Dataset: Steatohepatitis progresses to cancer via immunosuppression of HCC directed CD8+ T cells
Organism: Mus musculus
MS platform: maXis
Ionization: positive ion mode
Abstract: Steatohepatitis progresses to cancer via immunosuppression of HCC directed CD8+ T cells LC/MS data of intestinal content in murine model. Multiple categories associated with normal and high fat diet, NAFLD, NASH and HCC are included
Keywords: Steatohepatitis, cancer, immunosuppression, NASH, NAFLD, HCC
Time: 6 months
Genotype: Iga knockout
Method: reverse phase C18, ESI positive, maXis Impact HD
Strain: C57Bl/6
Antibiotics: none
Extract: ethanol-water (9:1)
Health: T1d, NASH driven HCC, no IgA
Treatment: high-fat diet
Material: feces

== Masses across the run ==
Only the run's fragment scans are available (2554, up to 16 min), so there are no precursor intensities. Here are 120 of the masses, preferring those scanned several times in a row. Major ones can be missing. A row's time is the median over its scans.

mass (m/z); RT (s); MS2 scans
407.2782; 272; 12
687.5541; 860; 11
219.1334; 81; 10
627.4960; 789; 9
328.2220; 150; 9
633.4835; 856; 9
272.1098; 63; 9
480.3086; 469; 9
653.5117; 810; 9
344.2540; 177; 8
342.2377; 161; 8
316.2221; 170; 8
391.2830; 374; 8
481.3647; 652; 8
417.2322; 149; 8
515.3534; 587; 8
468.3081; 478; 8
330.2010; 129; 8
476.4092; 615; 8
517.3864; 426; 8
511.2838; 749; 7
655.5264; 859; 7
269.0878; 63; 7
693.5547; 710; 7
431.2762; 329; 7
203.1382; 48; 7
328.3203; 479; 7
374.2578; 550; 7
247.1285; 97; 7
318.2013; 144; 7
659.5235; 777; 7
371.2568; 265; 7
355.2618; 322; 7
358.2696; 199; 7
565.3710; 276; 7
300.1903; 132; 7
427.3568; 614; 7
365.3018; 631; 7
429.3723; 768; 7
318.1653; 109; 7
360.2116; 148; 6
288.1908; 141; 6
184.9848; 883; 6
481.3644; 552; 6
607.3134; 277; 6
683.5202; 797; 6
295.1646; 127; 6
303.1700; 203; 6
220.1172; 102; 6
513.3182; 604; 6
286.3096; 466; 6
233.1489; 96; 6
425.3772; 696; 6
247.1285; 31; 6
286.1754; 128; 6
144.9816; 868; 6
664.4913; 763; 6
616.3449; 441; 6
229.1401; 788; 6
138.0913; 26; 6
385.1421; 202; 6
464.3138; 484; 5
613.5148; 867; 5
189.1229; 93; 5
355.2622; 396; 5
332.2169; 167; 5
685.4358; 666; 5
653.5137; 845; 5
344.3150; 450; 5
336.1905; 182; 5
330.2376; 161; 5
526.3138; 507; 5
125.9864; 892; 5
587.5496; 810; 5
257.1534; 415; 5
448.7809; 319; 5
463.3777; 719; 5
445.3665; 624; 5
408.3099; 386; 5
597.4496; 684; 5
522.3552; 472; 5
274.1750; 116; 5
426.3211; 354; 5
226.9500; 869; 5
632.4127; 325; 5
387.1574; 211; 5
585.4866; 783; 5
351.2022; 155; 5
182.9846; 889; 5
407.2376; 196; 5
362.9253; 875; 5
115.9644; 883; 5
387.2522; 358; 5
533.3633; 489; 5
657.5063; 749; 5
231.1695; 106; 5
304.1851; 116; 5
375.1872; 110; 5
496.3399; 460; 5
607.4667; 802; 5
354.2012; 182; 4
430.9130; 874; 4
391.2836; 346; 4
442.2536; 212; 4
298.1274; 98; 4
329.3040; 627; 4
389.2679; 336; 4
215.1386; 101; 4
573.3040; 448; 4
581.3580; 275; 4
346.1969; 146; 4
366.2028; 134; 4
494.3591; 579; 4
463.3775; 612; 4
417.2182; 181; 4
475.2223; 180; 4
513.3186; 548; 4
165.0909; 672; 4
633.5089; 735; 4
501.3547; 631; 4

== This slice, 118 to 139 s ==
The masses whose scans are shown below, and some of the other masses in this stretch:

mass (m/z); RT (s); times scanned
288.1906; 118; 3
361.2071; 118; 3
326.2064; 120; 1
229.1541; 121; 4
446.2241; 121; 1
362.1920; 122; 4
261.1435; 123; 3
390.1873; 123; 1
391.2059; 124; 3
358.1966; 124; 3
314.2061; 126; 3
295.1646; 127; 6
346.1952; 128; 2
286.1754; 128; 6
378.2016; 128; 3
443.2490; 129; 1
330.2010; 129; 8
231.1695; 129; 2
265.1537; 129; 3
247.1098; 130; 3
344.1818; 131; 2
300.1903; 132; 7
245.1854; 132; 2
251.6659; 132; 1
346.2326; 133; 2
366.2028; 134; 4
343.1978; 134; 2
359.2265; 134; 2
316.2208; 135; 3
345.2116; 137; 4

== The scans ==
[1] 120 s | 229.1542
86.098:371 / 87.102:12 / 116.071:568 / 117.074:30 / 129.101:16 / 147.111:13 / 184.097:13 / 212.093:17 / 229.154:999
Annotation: Ion C11H21N2O3+, likely [M+H]+ of C11H20N2O3; structure open. Confidence 0.93. Likely class: Carboxylic acids and derivatives. This scan alone may not settle the call.
Peaks: 116.071 C5H10NO2+ | 229.154 C11H21N2O3+ (precursor)
Structure candidates for C11H20N2O3 [M+H]+, most likely first: H-Ile-Pro-OH, CCC(C)C(N)C(=O)N1CCCC1C(=O)O 17% | Leucylproline, CC(C)CC(N)C(=O)N1CCCC1C(=O)O 13% | something else 70%

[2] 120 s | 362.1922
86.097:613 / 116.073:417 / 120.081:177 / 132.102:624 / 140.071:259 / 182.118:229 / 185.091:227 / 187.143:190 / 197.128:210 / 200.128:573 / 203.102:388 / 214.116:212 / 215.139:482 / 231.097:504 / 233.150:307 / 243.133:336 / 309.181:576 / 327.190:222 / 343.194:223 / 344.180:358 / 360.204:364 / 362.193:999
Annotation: Ion C15H28N3O7+, likely [M+H]+ of C15H27N3O7; structure open. This scan alone may not settle the call. Confidence 0.89.
Peaks: 86.097 C5H12N+ | 120.081 C8H10N+ | 132.102 C6H14NO2+ | 140.071 C7H10NO2+ | 182.118 C10H16NO2+ | 185.091 C8H13N2O3+ | 187.143 C9H19N2O2+ | 197.128 C10H17N2O2+ | 200.128 C10H18NO3+ | 203.102 C8H15N2O4+ | 215.139 C10H19N2O3+ | 231.097 C9H15N2O5+ | 233.150 C10H21N2O4+ | 243.133 C11H19N2O4+ | 344.180 C15H26N3O6+ (loss of H2O) | 362.193 C15H28N3O7+ (precursor)

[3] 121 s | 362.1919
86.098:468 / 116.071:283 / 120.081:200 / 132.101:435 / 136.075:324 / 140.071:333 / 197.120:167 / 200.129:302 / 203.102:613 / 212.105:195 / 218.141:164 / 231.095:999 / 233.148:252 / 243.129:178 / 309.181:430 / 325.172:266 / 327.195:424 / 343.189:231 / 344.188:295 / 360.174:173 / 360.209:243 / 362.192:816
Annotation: Composition C15H28N3O7+; not identified further. This scan alone may not settle the call.

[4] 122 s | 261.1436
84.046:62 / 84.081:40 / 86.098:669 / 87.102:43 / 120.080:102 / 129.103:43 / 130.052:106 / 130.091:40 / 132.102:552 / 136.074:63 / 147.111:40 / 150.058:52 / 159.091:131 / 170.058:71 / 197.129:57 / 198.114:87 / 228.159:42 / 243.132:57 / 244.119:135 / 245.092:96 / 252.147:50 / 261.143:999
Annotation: Composition C11H21N2O5+; not identified further. This scan alone may not settle the call.

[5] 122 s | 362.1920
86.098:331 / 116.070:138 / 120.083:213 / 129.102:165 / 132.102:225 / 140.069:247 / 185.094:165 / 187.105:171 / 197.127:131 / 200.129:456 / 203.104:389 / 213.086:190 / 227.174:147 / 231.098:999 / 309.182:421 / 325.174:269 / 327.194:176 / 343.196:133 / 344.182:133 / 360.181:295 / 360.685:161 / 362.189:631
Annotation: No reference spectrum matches. No formula scored well. Losses from the precursor: H2O to 344.182. Fragments with one fitting formula: 132.102 C6H14NO2+, 116.070 C5H10NO2+.

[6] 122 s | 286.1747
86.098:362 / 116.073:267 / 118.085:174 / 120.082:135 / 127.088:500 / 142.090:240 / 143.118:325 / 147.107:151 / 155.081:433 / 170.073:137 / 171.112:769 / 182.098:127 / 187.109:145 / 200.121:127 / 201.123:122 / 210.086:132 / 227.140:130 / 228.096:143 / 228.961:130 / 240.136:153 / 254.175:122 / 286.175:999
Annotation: Composition C13H24N3O4+; not identified further. This scan alone may not settle the call.

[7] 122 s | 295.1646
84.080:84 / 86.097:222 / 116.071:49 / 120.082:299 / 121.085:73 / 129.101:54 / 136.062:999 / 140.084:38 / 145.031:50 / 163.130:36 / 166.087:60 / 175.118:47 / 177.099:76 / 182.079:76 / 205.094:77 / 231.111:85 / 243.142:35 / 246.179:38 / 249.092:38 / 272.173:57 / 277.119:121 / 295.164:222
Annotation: [M+H]+ of C15H22N2O4; a weak lead is H-Tyr-Leu-OH, CC(C)CC(NC(=O)C(N)Cc1ccc(O)cc1)C(=O)O or something close to it. Confidence 0.54. Likely class: Carboxylic acids and derivatives. This scan alone may not settle the call.
Peaks: 84.080 C5H10N+ | 86.097 C5H12N+ | 116.071 C5H10NO2+ | 136.062 C7H8N2O+• | 166.087 C9H12NO2+ | 231.111 C13H15N2O2+ | 295.164 C15H23N2O4+ (precursor)
Structure candidates for C15H22N2O4 [M+H]+, most likely first: H-Tyr-Leu-OH, CC(C)CC(NC(=O)C(N)Cc1ccc(O)cc1)C(=O)O 13% | CCCCC(NC(=O)C(N)Cc1ccc(O)cc1)C(=O)O 6% | H-Tyr-Ile-OH, CCC(C)C(NC(=O)C(N)Cc1ccc(O)cc1)C(=O)O 5% | H-Leu-Tyr-OH, CC(C)CC(N)C(=O)NC(Cc1ccc(O)cc1)C(=O)O 5% | something else 71%

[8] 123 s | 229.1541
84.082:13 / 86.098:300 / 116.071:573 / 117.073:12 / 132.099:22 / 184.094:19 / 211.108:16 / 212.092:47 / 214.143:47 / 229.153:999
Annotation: Ion C11H21N2O3+, likely [M+H]+ of C11H20N2O3; structure open. Confidence 0.93. Likely class: Carboxylic acids and derivatives. This scan alone may not settle the call.
Peaks: 116.071 C5H10NO2+ | 229.153 C11H21N2O3+ (precursor)
Structure candidates for C11H20N2O3 [M+H]+, most likely first: H-Ile-Pro-OH, CCC(C)C(N)C(=O)N1CCCC1C(=O)O 8% | Leucylproline, CC(C)CC(N)C(=O)N1CCCC1C(=O)O 6% | 1-[(2S)-2-aminohexanoyl]pyrrolidine-2-carboxylic acid, CCCCC(N)C(=O)N1CCCC1C(=O)O 3% | something else 83%

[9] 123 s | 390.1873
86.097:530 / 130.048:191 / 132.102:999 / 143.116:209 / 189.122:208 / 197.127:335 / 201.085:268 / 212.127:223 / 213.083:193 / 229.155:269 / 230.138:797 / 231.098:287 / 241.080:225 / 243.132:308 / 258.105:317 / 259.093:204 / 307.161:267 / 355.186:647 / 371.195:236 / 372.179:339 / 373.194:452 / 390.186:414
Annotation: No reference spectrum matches. No formula scored well. Losses from the precursor: H2O to 372.179. Fragments with one fitting formula: 132.102 C6H14NO2+, 86.097 C5H12N+.

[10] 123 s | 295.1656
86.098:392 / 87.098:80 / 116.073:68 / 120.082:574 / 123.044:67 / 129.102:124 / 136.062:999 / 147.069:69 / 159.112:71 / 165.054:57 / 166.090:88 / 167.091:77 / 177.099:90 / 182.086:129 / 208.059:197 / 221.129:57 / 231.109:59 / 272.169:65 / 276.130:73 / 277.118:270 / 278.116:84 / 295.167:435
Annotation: Composition C15H23N2O4+; not identified further. This scan alone may not settle the call.

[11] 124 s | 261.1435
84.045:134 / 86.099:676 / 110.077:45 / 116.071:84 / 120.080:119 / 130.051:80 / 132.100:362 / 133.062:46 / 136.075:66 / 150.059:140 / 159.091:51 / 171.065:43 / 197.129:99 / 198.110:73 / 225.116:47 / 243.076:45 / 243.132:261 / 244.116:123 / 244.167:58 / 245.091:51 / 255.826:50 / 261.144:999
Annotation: Composition C11H21N2O5+; not identified further.

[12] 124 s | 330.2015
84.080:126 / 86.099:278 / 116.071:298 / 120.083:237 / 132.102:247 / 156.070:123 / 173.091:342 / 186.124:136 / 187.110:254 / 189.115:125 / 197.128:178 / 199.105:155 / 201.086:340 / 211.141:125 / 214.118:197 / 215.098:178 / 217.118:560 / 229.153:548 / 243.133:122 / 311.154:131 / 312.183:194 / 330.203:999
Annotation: Best ion formula, uncertain: C15H28N3O5+. Confidence 0.58.
Peaks: 116.071 C5H10NO2+ | 132.102 C6H14NO2+ | 173.091 C7H13N2O3+ | 186.124 C8H16N3O2+ | 189.115 C12H15NO+• | 197.128 C10H17N2O2+ | 201.086 C8H13N2O4+ | 214.118 C9H16N3O3+ | 217.118 C9H17N2O4+ | 229.153 C11H21N2O3+ | 243.133 C11H19N2O4+ (loss of C4H9NO) | 330.203 C15H28N3O5+ (precursor)
Structure candidates for C15H27N3O5 [M+H]+, most likely first: Ile-Pro-Thr, CCC(C)C(N)C(=O)N1CCCC1C(=O)NC(C(=O)O)C(C)O 7% | Leu-Pro-Thr, CC(C)CC(N)C(=O)N1CCCC1C(=O)NC(C(=O)O)C(C)O 6% | Ile-Thr-Pro, CCC(C)C(N)C(=O)NC(C(=O)N1CCCC1C(=O)O)C(C)O 6% | Leu-Thr-Pro, CC(C)CC(N)C(=O)NC(C(=O)N1CCCC1C(=O)O)C(C)O 4% | CNC(C(=O)NC(C(=O)N1CCCC1C(=O)O)C(C)O)C(C)C (in silico) 4% | something else 73%

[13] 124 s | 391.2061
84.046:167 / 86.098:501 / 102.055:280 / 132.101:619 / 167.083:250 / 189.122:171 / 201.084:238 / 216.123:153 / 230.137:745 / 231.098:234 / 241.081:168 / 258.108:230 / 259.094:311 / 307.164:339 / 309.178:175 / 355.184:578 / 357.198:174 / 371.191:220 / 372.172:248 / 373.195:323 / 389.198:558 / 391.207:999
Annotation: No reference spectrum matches. No formula scored well. Fragments with one fitting formula: 102.055 C4H8NO2+.

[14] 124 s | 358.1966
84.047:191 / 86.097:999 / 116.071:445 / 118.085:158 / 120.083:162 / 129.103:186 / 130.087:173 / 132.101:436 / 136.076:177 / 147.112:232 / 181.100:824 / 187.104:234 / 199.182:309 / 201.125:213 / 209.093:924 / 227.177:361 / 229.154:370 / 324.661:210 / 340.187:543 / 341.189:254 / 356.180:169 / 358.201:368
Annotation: Ion C16H28N3O6+, likely [M+H]+ of C16H27N3O6; structure open.

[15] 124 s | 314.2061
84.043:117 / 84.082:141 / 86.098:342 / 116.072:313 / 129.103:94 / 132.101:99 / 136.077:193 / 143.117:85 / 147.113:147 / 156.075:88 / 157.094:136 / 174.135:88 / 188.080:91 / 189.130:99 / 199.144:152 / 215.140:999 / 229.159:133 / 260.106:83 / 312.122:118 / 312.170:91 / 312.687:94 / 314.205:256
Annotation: Best ion formula, uncertain: C15H28N3O4+. Confidence 0.59. Likely class: Carboxylic acids and derivatives.
Peaks: 84.043 C4H6NO+ | 129.103 C6H13N2O+ | 132.101 C6H14NO2+ | 143.117 C7H15N2O+ | 147.113 C6H15N2O2+ | 199.144 C10H19N2O2+ | 215.140 C10H19N2O3+ (loss of C5H9NO) | 314.205 C15H28N3O4+ (precursor)

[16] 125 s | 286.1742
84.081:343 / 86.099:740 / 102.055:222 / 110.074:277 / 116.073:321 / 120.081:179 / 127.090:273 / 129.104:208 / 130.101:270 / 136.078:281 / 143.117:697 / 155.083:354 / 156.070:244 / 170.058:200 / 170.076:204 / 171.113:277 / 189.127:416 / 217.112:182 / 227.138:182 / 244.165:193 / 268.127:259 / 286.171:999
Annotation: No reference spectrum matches. No formula scored well. Losses from the precursor: C2H2O to 244.165. Fragments with one fitting formula: 102.055 C4H8NO2+, 84.081 C5H10N+.

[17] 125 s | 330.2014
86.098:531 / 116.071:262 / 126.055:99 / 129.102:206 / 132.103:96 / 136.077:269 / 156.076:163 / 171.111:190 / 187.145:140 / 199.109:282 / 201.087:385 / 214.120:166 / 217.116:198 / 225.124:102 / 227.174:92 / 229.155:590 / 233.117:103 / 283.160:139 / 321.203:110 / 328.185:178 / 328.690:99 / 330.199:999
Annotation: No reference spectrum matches. No formula scored well. Fragments with one fitting formula: 156.076 C6H10N3O2+, 116.071 C5H10NO2+.

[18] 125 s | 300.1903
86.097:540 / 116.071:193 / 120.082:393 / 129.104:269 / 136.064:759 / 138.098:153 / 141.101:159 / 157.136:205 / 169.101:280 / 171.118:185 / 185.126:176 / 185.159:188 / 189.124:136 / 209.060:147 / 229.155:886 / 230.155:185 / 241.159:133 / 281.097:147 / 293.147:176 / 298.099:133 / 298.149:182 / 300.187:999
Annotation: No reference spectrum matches. No formula scored well. Fragments with one fitting formula: 116.071 C5H10NO2+, 86.097 C5H12N+.

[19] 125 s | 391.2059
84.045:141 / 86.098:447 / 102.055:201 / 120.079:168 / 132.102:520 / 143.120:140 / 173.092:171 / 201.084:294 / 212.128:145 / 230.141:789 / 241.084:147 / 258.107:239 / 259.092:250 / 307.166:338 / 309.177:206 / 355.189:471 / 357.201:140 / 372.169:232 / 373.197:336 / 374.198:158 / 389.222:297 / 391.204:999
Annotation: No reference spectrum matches. No formula scored well. Losses from the precursor: H2O to 373.197. Fragments with one fitting formula: 173.092 C7H13N2O3+, 102.055 C4H8NO2+, 84.045 C4H6NO+.

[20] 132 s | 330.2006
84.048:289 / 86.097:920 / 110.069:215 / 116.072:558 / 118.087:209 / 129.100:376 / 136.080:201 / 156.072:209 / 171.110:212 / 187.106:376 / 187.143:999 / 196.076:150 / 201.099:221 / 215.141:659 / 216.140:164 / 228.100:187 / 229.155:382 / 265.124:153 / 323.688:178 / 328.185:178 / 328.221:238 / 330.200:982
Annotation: Best ion formula, uncertain: C15H28N3O5+. This scan alone may not settle the call.

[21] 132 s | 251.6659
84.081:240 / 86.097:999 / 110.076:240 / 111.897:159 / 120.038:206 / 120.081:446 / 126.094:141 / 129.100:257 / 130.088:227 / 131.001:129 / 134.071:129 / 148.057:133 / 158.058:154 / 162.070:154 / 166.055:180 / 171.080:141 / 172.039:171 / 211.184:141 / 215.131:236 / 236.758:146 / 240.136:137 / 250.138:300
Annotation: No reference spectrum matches. No formula scored well.

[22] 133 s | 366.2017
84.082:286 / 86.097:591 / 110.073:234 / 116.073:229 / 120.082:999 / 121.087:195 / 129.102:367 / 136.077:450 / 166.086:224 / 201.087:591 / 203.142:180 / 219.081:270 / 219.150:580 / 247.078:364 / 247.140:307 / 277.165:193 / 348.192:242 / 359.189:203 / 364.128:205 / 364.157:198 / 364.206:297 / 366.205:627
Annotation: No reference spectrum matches. Ranked ion formulas (unconfirmed): C18H28N3O5+, score 0.74. Top candidate: [M+H]+ of C18H27N3O5. Under C18H28N3O5+: fragment formulas: 348.192 C18H26N3O4+, 219.150 C13H19N2O+, 219.081 C16H11O+, 201.087 C8H13N2O4+, 166.086 C9H12NO2+, 129.102 C6H13N2O+, 120.082 C8H10N+, 86.097 C5H12N+, 84.082 C5H10N+. Losses from the precursor: H2O to 348.192.

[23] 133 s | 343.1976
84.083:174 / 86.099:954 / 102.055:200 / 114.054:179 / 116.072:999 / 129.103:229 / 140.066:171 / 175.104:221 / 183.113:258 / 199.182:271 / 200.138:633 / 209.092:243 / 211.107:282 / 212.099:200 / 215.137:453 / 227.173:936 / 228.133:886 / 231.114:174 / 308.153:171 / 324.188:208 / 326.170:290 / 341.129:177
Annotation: Best ion formula, uncertain: C15H27N4O5+. This scan alone may not settle the call.

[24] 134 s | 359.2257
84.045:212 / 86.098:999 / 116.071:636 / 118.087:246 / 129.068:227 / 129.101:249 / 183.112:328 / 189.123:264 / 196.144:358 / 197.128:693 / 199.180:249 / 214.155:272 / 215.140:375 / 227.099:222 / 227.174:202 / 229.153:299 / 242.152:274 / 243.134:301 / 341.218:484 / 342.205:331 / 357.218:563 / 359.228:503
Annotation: Composition C16H31N4O5+; not identified further. Confidence 0.91.
Peaks: 84.045 C4H6NO+ | 116.071 C5H10NO2+ | 118.087 C5H12NO2+ | 189.123 C8H17N2O3+ | 196.144 C10H18N3O+ | 197.128 C10H17N2O2+ | 199.180 C11H23N2O+ | 214.155 C10H20N3O2+ | 215.140 C10H19N2O3+ | 227.174 C12H23N2O2+ | 243.134 C11H19N2O4+ | 341.218 C16H29N4O4+ (loss of H2O) | 359.228 C16H31N4O5+ (precursor)

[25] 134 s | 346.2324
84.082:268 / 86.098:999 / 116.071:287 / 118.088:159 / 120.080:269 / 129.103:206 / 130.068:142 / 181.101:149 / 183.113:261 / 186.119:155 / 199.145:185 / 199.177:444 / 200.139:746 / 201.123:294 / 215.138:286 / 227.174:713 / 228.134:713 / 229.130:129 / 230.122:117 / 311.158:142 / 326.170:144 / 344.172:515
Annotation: Composition C16H32N3O5+; not identified further. This scan alone may not settle the call.

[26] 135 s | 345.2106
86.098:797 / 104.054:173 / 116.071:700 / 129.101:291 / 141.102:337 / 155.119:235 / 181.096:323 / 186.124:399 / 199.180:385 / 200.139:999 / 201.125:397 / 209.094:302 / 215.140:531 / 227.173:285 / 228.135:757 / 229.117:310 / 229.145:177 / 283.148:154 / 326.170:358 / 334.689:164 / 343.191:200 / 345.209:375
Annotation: Ion C15H29N4O5+, likely [M+H]+ of C15H28N4O5; structure open. Confidence 0.72.
Peaks: 116.071 C5H10NO2+ | 141.102 C7H13N2O+ | 155.119 C8H15N2O+ | 181.096 C9H13N2O2+ | 186.124 C8H16N3O2+ | 199.180 C11H23N2O+ | 200.139 C9H18N3O2+ | 201.125 C12H15N3+• | 215.140 C10H19N2O3+ | 228.135 C10H18N3O3+ | 229.145 C13H17N4+

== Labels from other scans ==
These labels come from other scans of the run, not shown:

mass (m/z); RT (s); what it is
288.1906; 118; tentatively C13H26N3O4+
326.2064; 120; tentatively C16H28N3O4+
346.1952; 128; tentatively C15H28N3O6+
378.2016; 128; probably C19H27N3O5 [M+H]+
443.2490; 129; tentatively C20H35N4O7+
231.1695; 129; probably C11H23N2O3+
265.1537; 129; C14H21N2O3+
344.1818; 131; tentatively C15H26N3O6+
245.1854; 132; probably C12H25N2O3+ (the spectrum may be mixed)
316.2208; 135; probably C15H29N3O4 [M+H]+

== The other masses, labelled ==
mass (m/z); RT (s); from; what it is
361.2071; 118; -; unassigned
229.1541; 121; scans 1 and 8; probably C11H20N2O3 [M+H]+
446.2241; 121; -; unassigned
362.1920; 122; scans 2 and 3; probably C15H27N3O7 [M+H]+
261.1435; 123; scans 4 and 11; probably C11H21N2O5+
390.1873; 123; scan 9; unassigned
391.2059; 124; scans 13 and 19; unassigned
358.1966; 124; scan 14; probably C16H27N3O6 [M+H]+
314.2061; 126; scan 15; tentatively C15H28N3O4+
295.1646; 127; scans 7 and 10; tentatively H-Tyr-Leu-OH or an isomer, C15H22N2O4 [M+H]+
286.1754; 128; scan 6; probably C13H24N3O4+
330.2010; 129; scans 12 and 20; tentatively C15H28N3O5+
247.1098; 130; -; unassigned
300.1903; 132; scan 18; unassigned
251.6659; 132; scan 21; unassigned
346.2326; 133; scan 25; probably C16H32N3O5+
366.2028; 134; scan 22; unassigned
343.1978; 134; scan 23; tentatively C15H27N4O5+
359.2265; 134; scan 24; C16H31N4O5+
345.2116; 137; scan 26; probably C15H28N4O5 [M+H]+